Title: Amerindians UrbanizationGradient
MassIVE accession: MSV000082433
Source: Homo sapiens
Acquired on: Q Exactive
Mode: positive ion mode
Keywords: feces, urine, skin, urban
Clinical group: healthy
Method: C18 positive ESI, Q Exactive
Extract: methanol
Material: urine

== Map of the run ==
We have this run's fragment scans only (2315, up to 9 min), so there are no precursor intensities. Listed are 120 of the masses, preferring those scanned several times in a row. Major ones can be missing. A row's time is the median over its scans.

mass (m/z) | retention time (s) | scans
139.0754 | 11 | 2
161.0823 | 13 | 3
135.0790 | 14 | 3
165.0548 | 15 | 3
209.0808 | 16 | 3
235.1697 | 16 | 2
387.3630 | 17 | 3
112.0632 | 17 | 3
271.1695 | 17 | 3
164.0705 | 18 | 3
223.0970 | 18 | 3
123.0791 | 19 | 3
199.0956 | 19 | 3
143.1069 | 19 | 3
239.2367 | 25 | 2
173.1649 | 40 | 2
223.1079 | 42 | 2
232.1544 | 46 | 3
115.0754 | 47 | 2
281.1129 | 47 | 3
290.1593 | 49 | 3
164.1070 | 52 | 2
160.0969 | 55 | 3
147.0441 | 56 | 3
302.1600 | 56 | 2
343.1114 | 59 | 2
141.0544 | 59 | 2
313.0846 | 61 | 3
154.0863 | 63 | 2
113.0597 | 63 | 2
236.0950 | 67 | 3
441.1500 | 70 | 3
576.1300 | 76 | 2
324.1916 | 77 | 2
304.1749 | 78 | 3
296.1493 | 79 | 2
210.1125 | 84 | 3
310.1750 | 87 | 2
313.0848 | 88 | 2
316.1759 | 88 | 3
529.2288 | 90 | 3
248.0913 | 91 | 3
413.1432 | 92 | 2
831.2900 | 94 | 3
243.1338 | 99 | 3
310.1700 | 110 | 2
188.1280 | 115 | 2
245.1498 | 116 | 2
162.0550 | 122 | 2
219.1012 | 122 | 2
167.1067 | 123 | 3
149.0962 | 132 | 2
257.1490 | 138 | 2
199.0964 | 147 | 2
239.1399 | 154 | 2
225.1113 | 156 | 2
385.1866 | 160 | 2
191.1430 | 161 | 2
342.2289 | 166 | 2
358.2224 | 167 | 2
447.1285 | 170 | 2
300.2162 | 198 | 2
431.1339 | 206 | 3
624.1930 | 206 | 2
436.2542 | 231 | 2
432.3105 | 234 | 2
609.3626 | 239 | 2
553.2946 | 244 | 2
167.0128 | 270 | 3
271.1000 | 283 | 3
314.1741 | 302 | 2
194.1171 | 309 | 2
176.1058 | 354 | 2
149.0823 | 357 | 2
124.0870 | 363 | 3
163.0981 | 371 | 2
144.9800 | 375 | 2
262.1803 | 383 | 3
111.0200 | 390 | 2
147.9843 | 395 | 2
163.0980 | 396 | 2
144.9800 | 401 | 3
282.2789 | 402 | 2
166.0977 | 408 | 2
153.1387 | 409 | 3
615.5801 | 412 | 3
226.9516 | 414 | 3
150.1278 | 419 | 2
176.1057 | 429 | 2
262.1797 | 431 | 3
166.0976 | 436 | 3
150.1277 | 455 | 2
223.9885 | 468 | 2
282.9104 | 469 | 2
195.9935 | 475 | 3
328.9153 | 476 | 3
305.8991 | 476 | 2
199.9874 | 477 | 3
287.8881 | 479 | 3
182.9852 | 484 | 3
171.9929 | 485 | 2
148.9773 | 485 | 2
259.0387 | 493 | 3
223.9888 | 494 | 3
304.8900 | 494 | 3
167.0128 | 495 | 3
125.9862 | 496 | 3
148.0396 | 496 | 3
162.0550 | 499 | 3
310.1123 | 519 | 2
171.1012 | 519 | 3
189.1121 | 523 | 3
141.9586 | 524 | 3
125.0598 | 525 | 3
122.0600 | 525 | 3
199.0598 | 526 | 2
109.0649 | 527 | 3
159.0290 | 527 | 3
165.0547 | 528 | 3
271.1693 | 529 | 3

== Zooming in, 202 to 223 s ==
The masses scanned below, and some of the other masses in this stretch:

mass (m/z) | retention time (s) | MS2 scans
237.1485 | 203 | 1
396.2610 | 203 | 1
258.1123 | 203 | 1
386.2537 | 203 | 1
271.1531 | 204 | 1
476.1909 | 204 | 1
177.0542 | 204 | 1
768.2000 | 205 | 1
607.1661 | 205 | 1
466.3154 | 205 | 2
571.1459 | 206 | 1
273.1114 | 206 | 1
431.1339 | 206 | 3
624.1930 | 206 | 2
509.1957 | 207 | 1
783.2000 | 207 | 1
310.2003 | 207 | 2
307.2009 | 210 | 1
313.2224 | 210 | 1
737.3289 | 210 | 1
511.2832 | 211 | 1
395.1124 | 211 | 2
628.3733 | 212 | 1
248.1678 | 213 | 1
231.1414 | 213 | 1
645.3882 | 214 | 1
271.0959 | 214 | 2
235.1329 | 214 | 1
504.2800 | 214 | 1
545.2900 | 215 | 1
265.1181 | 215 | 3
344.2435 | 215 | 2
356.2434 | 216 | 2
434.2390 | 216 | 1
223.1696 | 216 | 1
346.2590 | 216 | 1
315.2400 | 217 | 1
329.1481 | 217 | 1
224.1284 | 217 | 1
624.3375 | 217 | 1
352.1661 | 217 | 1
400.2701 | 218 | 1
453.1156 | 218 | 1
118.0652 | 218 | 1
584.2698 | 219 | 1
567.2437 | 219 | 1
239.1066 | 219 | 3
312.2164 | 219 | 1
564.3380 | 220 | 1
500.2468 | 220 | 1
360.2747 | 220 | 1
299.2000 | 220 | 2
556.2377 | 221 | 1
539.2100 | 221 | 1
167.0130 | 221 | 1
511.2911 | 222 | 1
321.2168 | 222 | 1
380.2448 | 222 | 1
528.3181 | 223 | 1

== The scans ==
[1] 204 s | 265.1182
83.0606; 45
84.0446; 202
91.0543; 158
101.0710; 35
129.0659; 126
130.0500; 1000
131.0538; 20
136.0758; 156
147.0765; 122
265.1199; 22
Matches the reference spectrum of Phenylacetylglutamine. Formula C13H16N2O4, ion [M+H]+, structure NC(=O)CCC(NC(=O)Cc1ccccc1)C(=O)O. Stereochemistry is not determined.
Annotated peaks:
- 83.0606 C4H7N2+
- 84.0446 C4H6NO+
- 91.0543 C7H7+ benzyl/tropylium
- 101.0710 C4H9N2O+
- 129.0659 C5H9N2O2+
- 130.0500 C5H8NO3+ from *C(CCC(N)=O)C(=O)O
- 136.0758 C8H10NO+ from *NC(=O)Cc1ccccc1
- 147.0765 C5H11N2O3+ from *NC(CCC(N)=O)C(=O)O
- 265.1199 precursor

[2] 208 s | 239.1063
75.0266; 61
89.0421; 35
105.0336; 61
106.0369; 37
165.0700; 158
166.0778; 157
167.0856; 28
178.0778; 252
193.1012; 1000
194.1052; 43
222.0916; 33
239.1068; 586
Ion C16H15O2+, likely [M+H]+ of C16H14O2; structure open. Confidence 0.86. Likely class: Fluorenes.
Annotated peaks:
- 105.0336 C7H5O+
- 165.0700 C13H9+ (C3H6O2 lost)
- 166.0778 C13H10+•
- 178.0778 C14H10+•
- 193.1012 C15H13+ (CH2O2 lost)
- 239.1068 precursor

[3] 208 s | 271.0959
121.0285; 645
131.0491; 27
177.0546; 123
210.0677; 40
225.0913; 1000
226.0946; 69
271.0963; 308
Tentatively 2-[3-(3-hydroxybenzoyl)phenyl]propanoic acid, CC(C(=O)O)c1cccc(C(=O)c2cccc(O)c2)c1 or a related isomer (C16H14O4, [M+H]+). Confidence 0.51. Likely class: Benzene and substituted derivatives.
Annotated peaks:
- 121.0285 C7H5O2+
- 177.0546 C10H9O3+ (C6H6O lost)
- 225.0913 C15H13O2+ (CH2O2 lost)
- 271.0963 precursor
Candidates for C16H14O4 [M+H]+, with the chance of each:
- 2-[3-(3-hydroxybenzoyl)phenyl]propanoic acid, CC(C(=O)O)c1cccc(C(=O)c2cccc(O)c2)c1, p=9%
- 2-[3-(4-hydroxybenzoyl)phenyl]propanoic acid, CC(C(=O)O)c1cccc(C(=O)c2ccc(O)cc2)c1, p=9%
- other, p=82%

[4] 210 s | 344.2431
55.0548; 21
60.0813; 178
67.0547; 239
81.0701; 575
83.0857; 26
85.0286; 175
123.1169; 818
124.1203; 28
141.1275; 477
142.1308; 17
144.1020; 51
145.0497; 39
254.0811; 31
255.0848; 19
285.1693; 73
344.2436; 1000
Ion C18H34NO5+, likely [M+H]+ of C18H33NO5; structure open. Confidence 0.86.
Annotated peaks:
- 60.0813 C3H10N+
- 67.0547 C5H7+
- 81.0701 C6H9+
- 85.0286 C4H5O2+
- 123.1169 C9H15+
- 141.1275 C9H17O+
- 144.1020 C7H14NO2+
- 145.0497 C6H9O4+
- 285.1693 C15H25O5+ (C3H9N lost)
- 344.2436 precursor

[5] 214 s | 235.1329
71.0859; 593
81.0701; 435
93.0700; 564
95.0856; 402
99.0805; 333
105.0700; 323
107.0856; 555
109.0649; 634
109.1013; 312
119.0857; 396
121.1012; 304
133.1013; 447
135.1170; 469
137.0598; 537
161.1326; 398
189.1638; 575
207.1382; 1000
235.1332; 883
The ion is C14H19O3+. Confidence 1.00.
Annotated peaks:
- 71.0859 C5H11+
- 81.0701 C6H9+
- 93.0700 C7H9+
- 95.0856 C7H11+
- 99.0805 C6H11O+
- 105.0700 C8H9+
- 107.0856 C8H11+
- 109.0649 C7H9O+
- 109.1013 C8H13+
- 119.0857 C9H11+
- 121.1012 C9H13+
- 133.1013 C10H13+
- 135.1170 C10H15+
- 137.0598 C8H9O2+ (C6H10O lost)
- 161.1326 C12H17+ (C2H2O3 lost)
- 207.1382 C13H19O2+ (CO lost)
- 235.1332 precursor

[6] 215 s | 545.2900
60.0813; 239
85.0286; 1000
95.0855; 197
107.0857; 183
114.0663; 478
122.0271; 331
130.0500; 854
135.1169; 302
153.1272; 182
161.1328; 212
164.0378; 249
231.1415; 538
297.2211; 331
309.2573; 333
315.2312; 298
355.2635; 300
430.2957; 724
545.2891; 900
Tentative composition C26H45N2O8S+. Another ion of the same compound would help confirm this. Confidence 0.53.
Annotated peaks:
- 60.0813 C3H10N+
- 85.0286 C4H5O2+
- 95.0855 C7H11+
- 107.0857 C8H11+
- 122.0271 C3H8NO2S+
- 130.0500 C5H8NO3+
- 135.1169 C10H15+
- 153.1272 C10H17O+
- 161.1328 C12H17+
- 164.0378 C5H10NO3S+
- 231.1415 C12H23O2S+
- 297.2211 C21H29O+
- 309.2573 C23H33+
- 315.2312 C21H31O2+
- 355.2635 C24H35O2+
- 545.2891 precursor

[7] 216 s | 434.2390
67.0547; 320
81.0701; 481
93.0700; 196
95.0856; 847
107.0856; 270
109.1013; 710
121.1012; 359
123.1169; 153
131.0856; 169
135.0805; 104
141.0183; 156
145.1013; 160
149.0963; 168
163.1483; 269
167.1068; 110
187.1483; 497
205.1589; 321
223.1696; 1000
Ion C20H36NO9+, likely [M+NH4]+ of C20H32O9; structure open. Confidence 0.98.
Annotated peaks:
- 67.0547 C5H7+
- 81.0701 C6H9+
- 93.0700 C7H9+
- 95.0856 C7H11+
- 107.0856 C8H11+
- 109.1013 C8H13+
- 121.1012 C9H13+
- 123.1169 C9H15+
- 131.0856 C10H11+
- 135.0805 C9H11O+
- 141.0183 C6H5O4+
- 145.1013 C11H13+
- 149.0963 C10H13O+
- 163.1483 C12H19+
- 167.1068 C10H15O2+
- 187.1483 C14H19+
- 205.1589 C14H21O+
- 223.1696 C14H23O2+

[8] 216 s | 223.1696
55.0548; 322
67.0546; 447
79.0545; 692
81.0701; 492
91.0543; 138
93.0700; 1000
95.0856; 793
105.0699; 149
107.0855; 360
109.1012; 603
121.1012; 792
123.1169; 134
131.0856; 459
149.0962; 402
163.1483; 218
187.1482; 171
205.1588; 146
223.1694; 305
The ion is C14H23O2+. Confidence 1.00.
Annotated peaks:
- 55.0548 C4H7+
- 67.0546 C5H7+
- 79.0545 C6H7+
- 81.0701 C6H9+
- 91.0543 C7H7+
- 93.0700 C7H9+
- 95.0856 C7H11+
- 105.0699 C8H9+
- 107.0855 C8H11+
- 109.1012 C8H13+
- 121.1012 C9H13+
- 123.1169 C9H15+
- 149.0962 C10H13O+ (C4H10O lost)
- 163.1483 C12H19+ (C2H4O2 lost)
- 187.1482 C14H19+ (2 H2O lost)
- 205.1588 C14H21O+ (H2O lost)
- 223.1694 precursor

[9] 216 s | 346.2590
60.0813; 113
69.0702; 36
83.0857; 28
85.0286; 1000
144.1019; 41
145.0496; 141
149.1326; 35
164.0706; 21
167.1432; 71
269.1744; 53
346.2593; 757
Fragments are those of a acylcarnitine. Mass fits CAR 11:0;O, C18H35NO5, as [M+H]+.
Annotated peaks:
- 60.0813 C3H10N+
- 85.0286 C4H5O2+
- 144.1019 C7H14NO2+
- 145.0496 C6H9O4+
- 167.1432 C11H19O+
- 269.1744 C15H25O4+
- 346.2593 precursor

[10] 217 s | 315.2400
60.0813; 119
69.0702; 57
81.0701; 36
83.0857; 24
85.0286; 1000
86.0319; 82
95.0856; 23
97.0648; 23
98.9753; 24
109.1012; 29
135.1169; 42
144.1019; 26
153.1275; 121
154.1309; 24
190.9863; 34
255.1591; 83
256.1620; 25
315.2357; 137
By mass alone: 153.1275 C10H17O+, 85.0286 C4H5O2+, 69.0702 C5H9+, 60.0813 C3H10N+.

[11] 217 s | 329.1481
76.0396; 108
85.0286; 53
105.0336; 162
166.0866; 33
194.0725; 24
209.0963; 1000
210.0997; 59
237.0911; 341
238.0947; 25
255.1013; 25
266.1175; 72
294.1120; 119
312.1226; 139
Formula candidates: C18H21N2O4+, score 0.50. Neutral losses: NH3 to 312.1226, H2O + NH3 to 294.1120. By mass alone: 85.0286 C4H5O2+, 76.0396 C2H6NO2+.

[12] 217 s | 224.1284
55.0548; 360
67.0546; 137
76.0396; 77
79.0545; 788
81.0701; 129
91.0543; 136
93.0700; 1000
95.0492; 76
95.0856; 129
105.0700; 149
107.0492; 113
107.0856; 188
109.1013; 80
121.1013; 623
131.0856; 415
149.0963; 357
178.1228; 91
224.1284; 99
The ion is C12H18NO3+. Confidence 1.00.
Annotated peaks:
- 55.0548 C4H7+
- 67.0546 C5H7+
- 76.0396 C2H6NO2+
- 79.0545 C6H7+
- 81.0701 C6H9+
- 91.0543 C7H7+
- 93.0700 C7H9+
- 95.0492 C6H7O+
- 95.0856 C7H11+
- 105.0700 C8H9+
- 107.0492 C7H7O+
- 107.0856 C8H11+
- 109.1013 C8H13+
- 121.1013 C9H13+
- 131.0856 C10H11+ (C2H7NO3 lost)
- 149.0963 C10H13O+ (C2H5NO2 lost)
- 178.1228 C11H16NO+ (CH2O2 lost)
- 224.1284 precursor

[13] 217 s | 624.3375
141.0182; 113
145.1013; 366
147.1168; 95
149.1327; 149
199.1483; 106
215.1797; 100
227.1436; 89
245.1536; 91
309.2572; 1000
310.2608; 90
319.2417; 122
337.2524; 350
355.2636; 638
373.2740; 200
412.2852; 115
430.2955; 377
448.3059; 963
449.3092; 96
Ion C32H50NO11+, likely [M+H]+ of C32H49NO11; structure open. Confidence 0.94.
Annotated peaks:
- 141.0182 C6H5O4+
- 145.1013 C11H13+
- 147.1168 C11H15+
- 149.1327 C11H17+
- 199.1483 C15H19+
- 215.1797 C16H23+
- 227.1436 C16H19O+
- 245.1536 C16H21O2+
- 309.2572 C23H33+
- 319.2417 C24H31+
- 337.2524 C24H33O+
- 355.2636 C24H35O2+
- 373.2740 C24H37O3+
- 412.2852 C26H38NO3+
- 430.2955 C26H40NO4+
- 448.3059 C26H42NO5+

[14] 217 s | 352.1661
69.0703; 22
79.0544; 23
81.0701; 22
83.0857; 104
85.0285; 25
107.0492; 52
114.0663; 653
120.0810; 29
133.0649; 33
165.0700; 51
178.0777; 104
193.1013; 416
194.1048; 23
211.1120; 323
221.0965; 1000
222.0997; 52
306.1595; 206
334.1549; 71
Ion C20H22N3O3+, likely [M+H]+ of C20H21N3O3; structure open. Confidence 0.82.
Annotated peaks:
- 83.0857 C6H11+
- 107.0492 C7H7O+
- 114.0663 C4H8N3O+
- 165.0700 C13H9+
- 178.0777 C14H10+•
- 193.1013 C15H13+
- 211.1120 C15H15O+
- 221.0965 C16H13O+
- 306.1595 C19H20N3O+ (CH2O2 lost)
- 334.1549 C20H20N3O2+ (H2O lost)
Candidates for C20H21N3O3 [M+H]+, with the chance of each:
- CCc1ccc(-c2ccc(C(=O)NCCC#N)cc2)c(CC(=O)NO)c1, p=14%
- CCc1ccc(-c2ccc(C(=O)NCCC#N)cc2CC(=O)NO)cc1, p=4%
- other, p=82%

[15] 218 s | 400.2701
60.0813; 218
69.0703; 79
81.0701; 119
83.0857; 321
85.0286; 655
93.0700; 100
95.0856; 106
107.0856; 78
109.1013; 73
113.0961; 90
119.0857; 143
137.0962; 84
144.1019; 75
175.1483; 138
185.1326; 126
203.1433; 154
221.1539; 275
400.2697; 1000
[M+H]+ of CAR 14:2;O2, C21H37NO6 (rule-based lipid annotation). Only the carbons, unsaturation and extra oxygens of the chain are known.
Annotated peaks:
- 60.0813 C3H10N+
- 69.0703 C5H9+
- 81.0701 C6H9+
- 83.0857 C6H11+
- 85.0286 C4H5O2+
- 93.0700 C7H9+
- 95.0856 C7H11+
- 107.0856 C8H11+
- 109.1013 C8H13+
- 113.0961 C7H13O+
- 119.0857 C9H11+
- 137.0962 C9H13O+
- 144.1019 C7H14NO2+
- 175.1483 C13H19+
- 185.1326 C14H17+
- 203.1433 C14H19O+
- 221.1539 C14H21O2+
- 400.2697 precursor

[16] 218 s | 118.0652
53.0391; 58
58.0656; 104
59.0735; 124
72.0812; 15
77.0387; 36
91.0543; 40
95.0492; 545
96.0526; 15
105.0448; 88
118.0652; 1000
Tentative composition C8H8N+.

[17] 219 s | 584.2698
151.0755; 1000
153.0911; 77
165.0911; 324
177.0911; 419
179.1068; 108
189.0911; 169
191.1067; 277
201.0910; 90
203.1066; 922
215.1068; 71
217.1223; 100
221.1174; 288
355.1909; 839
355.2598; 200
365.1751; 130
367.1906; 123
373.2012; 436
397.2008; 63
Ion C28H42NO12+, likely [M+NH4]+ of C28H38O12; structure open. Confidence 0.99.
Annotated peaks:
- 151.0755 C9H11O2+
- 153.0911 C9H13O2+
- 165.0911 C10H13O2+
- 177.0911 C11H13O2+
- 179.1068 C11H15O2+
- 189.0911 C12H13O2+
- 191.1067 C12H15O2+
- 201.0910 C13H13O2+
- 203.1066 C13H15O2+
- 215.1068 C14H15O2+
- 217.1223 C14H17O2+
- 221.1174 C13H17O3+
- 355.1909 C22H27O4+
- 373.2012 C22H29O5+

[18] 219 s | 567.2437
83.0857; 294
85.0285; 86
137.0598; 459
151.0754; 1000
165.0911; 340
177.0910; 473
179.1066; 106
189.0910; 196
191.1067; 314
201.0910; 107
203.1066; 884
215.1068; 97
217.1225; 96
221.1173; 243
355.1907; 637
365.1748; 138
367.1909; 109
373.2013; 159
Comes out with scan 17, and together they fit one molecule, C28H38O12, as [M+NH4]+ there and [M+H]+ here. So this ion is probably C28H39O12+.
Annotated peaks:
- 83.0857 C6H11+
- 85.0285 C4H5O2+
- 137.0598 C8H9O2+
- 151.0754 C9H11O2+
- 165.0911 C10H13O2+
- 177.0910 C11H13O2+
- 179.1066 C11H15O2+
- 189.0910 C12H13O2+
- 191.1067 C12H15O2+
- 201.0910 C13H13O2+
- 203.1066 C13H15O2+
- 215.1068 C14H15O2+
- 217.1225 C14H17O2+
- 221.1173 C13H17O3+
- 355.1907 C22H27O4+
- 367.1909 C23H27O4+
- 373.2013 C22H29O5+

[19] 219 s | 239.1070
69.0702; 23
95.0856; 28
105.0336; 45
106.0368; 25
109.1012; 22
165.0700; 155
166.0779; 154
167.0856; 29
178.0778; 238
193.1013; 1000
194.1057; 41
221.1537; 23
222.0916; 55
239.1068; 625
Ion C16H15O2+, likely [M+H]+ of C16H14O2; structure open. Confidence 0.86.
Annotated peaks:
- 105.0336 C7H5O+
- 165.0700 C13H9+ (C3H6O2 lost)
- 166.0779 C13H10+•
- 178.0778 C14H10+•
- 193.1013 C15H13+ (CH2O2 lost)
- 239.1068 precursor

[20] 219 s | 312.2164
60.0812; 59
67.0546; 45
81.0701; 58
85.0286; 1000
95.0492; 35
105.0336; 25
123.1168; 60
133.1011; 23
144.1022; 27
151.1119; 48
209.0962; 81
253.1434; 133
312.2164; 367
[M+H]+ of CAR 10:2, C17H29NO4 (rule-based lipid annotation).
Annotated peaks:
- 60.0812 C3H10N+
- 67.0546 C5H7+
- 81.0701 C6H9+
- 85.0286 C4H5O2+
- 123.1168 C9H15+
- 151.1119 C10H15O+
- 253.1434 C14H21O4+ (C3H9N lost)
- 312.2164 precursor

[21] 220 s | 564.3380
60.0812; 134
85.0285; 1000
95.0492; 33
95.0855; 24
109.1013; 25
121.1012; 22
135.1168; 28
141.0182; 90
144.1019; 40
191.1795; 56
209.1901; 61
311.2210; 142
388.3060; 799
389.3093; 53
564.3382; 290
Formula candidates: C27H50NO11+, score 0.79. If C27H50NO11+: peaks explained: 388.3060 C21H42NO5+, 311.2210 C18H31O4+, 209.1901 C14H25O+, 191.1795 C14H23+, 141.0182 C6H5O4+, 85.0285 C4H5O2+. Neutral losses: C6H8O6 to 388.3060.

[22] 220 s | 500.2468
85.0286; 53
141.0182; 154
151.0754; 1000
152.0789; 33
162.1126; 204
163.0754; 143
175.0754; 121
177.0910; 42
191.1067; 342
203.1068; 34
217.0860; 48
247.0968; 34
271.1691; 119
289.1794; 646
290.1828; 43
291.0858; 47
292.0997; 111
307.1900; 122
The ion is C24H38NO10+. Confidence 0.99.
Annotated peaks:
- 85.0286 C4H5O2+
- 141.0182 C6H5O4+
- 151.0754 C9H11O2+
- 162.1126 C7H16NO3+
- 163.0754 C10H11O2+
- 175.0754 C11H11O2+
- 177.0910 C11H13O2+
- 191.1067 C12H15O2+
- 217.0860 C13H13O3+
- 271.1691 C18H23O2+
- 289.1794 C18H25O3+
- 307.1900 C18H27O4+

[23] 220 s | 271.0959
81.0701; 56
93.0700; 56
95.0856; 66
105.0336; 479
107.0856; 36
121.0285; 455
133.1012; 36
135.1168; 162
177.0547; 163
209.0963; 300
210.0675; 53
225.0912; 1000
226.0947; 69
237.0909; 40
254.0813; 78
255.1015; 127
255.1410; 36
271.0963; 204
Ion C16H15O4+, likely [M+H]+ of C16H14O4; structure open. Confidence 0.98.
Annotated peaks:
- 81.0701 C6H9+
- 93.0700 C7H9+
- 105.0336 C7H5O+
- 121.0285 C7H5O2+
- 177.0547 C10H9O3+ (C6H6O lost)
- 209.0963 C15H13O+ (CH2O3 lost)
- 225.0912 C15H13O2+ (CH2O2 lost)
- 271.0963 precursor
Candidates for C16H14O4 [M+H]+, with the chance of each:
- 2-[3-(2-hydroxybenzoyl)phenyl]propanoic acid, CC(C(=O)O)c1cccc(C(=O)c2ccccc2O)c1, p=24%
- 2-[3-(4-hydroxybenzoyl)phenyl]propanoic acid, CC(C(=O)O)c1cccc(C(=O)c2ccc(O)cc2)c1, p=12%
- 2-(3-benzoylphenyl)propaneperoxoic acid, CC(C(=O)OO)c1cccc(C(=O)c2ccccc2)c1, p=10%
- 2-(3-benzoylphenoxy)propanoic acid, CC(Oc1cccc(C(=O)c2ccccc2)c1)C(=O)O, p=9%
- 2-[3-(3-hydroxybenzoyl)phenyl]propanoic acid, CC(C(=O)O)c1cccc(C(=O)c2cccc(O)c2)c1, p=3%
- other, p=42%

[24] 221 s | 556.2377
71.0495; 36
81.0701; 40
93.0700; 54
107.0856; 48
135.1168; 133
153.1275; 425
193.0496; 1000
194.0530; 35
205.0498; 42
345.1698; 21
Ion C26H38NO12+, likely [M+NH4]+ of C26H34O12; structure open. Confidence 0.99.
Annotated peaks:
- 93.0700 C7H9+
- 107.0856 C8H11+
- 135.1168 C10H15+
- 153.1275 C10H17O+
- 193.0496 C10H9O4+
- 205.0498 C11H9O4+

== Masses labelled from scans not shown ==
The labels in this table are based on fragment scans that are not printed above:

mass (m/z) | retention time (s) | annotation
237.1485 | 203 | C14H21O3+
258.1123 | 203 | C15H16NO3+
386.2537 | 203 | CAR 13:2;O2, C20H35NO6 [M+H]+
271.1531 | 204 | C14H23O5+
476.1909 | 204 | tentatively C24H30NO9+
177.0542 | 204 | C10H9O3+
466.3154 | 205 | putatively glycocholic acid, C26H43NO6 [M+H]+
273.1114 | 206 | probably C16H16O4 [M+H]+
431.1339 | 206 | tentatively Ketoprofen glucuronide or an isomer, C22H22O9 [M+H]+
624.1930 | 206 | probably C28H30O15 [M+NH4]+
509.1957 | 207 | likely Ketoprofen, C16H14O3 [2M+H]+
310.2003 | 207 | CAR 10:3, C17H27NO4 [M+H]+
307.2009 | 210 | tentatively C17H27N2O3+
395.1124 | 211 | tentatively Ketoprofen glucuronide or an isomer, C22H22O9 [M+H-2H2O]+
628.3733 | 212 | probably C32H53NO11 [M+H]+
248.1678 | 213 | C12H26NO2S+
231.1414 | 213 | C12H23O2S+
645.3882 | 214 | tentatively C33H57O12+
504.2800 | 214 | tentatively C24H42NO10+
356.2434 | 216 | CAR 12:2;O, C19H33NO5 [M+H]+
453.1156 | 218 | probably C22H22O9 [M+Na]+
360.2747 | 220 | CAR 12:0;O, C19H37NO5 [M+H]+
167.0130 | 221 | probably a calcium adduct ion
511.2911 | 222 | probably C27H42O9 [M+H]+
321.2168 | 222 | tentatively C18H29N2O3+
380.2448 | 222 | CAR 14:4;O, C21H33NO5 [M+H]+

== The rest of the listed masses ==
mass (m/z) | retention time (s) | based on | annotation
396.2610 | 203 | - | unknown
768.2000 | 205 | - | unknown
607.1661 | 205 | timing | probably [M+H]+ of the molecule that gives 624.1930 (C28H30O15)
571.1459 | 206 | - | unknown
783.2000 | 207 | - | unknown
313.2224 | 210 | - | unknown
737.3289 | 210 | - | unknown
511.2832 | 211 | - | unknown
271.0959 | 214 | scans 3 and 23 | tentatively 2-[3-(3-hydroxybenzoyl)phenyl]propanoic acid or an isomer, C16H14O4 [M+H]+
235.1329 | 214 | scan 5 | C14H19O3+
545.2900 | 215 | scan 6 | tentatively C26H45N2O8S+
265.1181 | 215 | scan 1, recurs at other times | putatively Phenylacetylglutamine, C13H16N2O4 [M+H]+ (perhaps background, or a peak's tail)
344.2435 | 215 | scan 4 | probably C18H33NO5 [M+H]+
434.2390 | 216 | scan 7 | probably C20H32O9 [M+NH4]+
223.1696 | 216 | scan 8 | C14H23O2+
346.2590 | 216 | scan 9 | CAR 11:0;O, C18H35NO5 [M+H]+
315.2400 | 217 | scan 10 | unknown
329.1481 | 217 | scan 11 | unknown
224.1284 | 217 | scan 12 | C12H18NO3+
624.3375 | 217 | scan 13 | probably C32H49NO11 [M+H]+
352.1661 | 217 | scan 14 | probably C20H21N3O3 [M+H]+
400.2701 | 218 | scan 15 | CAR 14:2;O2, C21H37NO6 [M+H]+
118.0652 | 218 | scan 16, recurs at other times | tentatively C8H8N+ (perhaps background, or a peak's tail)
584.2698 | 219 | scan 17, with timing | probably [M+NH4]+ of the molecule that gives 567.2437 (C28H38O12)
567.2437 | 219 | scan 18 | probably C28H38O12 [M+H]+
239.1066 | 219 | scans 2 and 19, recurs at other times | probably C16H14O2 [M+H]+ (perhaps background, or a peak's tail)
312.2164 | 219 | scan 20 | CAR 10:2, C17H29NO4 [M+H]+
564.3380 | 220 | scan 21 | unknown
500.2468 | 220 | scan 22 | C24H38NO10+
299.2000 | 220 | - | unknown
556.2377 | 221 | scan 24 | probably C26H34O12 [M+NH4]+
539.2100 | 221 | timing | probably [M+H]+ of the molecule that gives 556.2377 (C26H34O12)
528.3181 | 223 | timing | probably [M+NH4]+ of the molecule that gives 511.2911 (C27H42O9)

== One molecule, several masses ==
- At 206 s, 2 masses probably come from one molecule, C28H30O15: 624.1930 [M+NH4]+ and 607.1661 [M+H]+.
- At 219 s, 2 masses probably come from one molecule, C28H38O12: 567.2437 [M+H]+ and 584.2698 [M+NH4]+.
- At 221 s, 2 masses probably come from one molecule, C26H34O12: 556.2377 [M+NH4]+ and 539.2100 [M+H]+.
- At 222 s, 2 masses probably come from one molecule, C27H42O9: 511.2911 [M+H]+ and 528.3181 [M+NH4]+.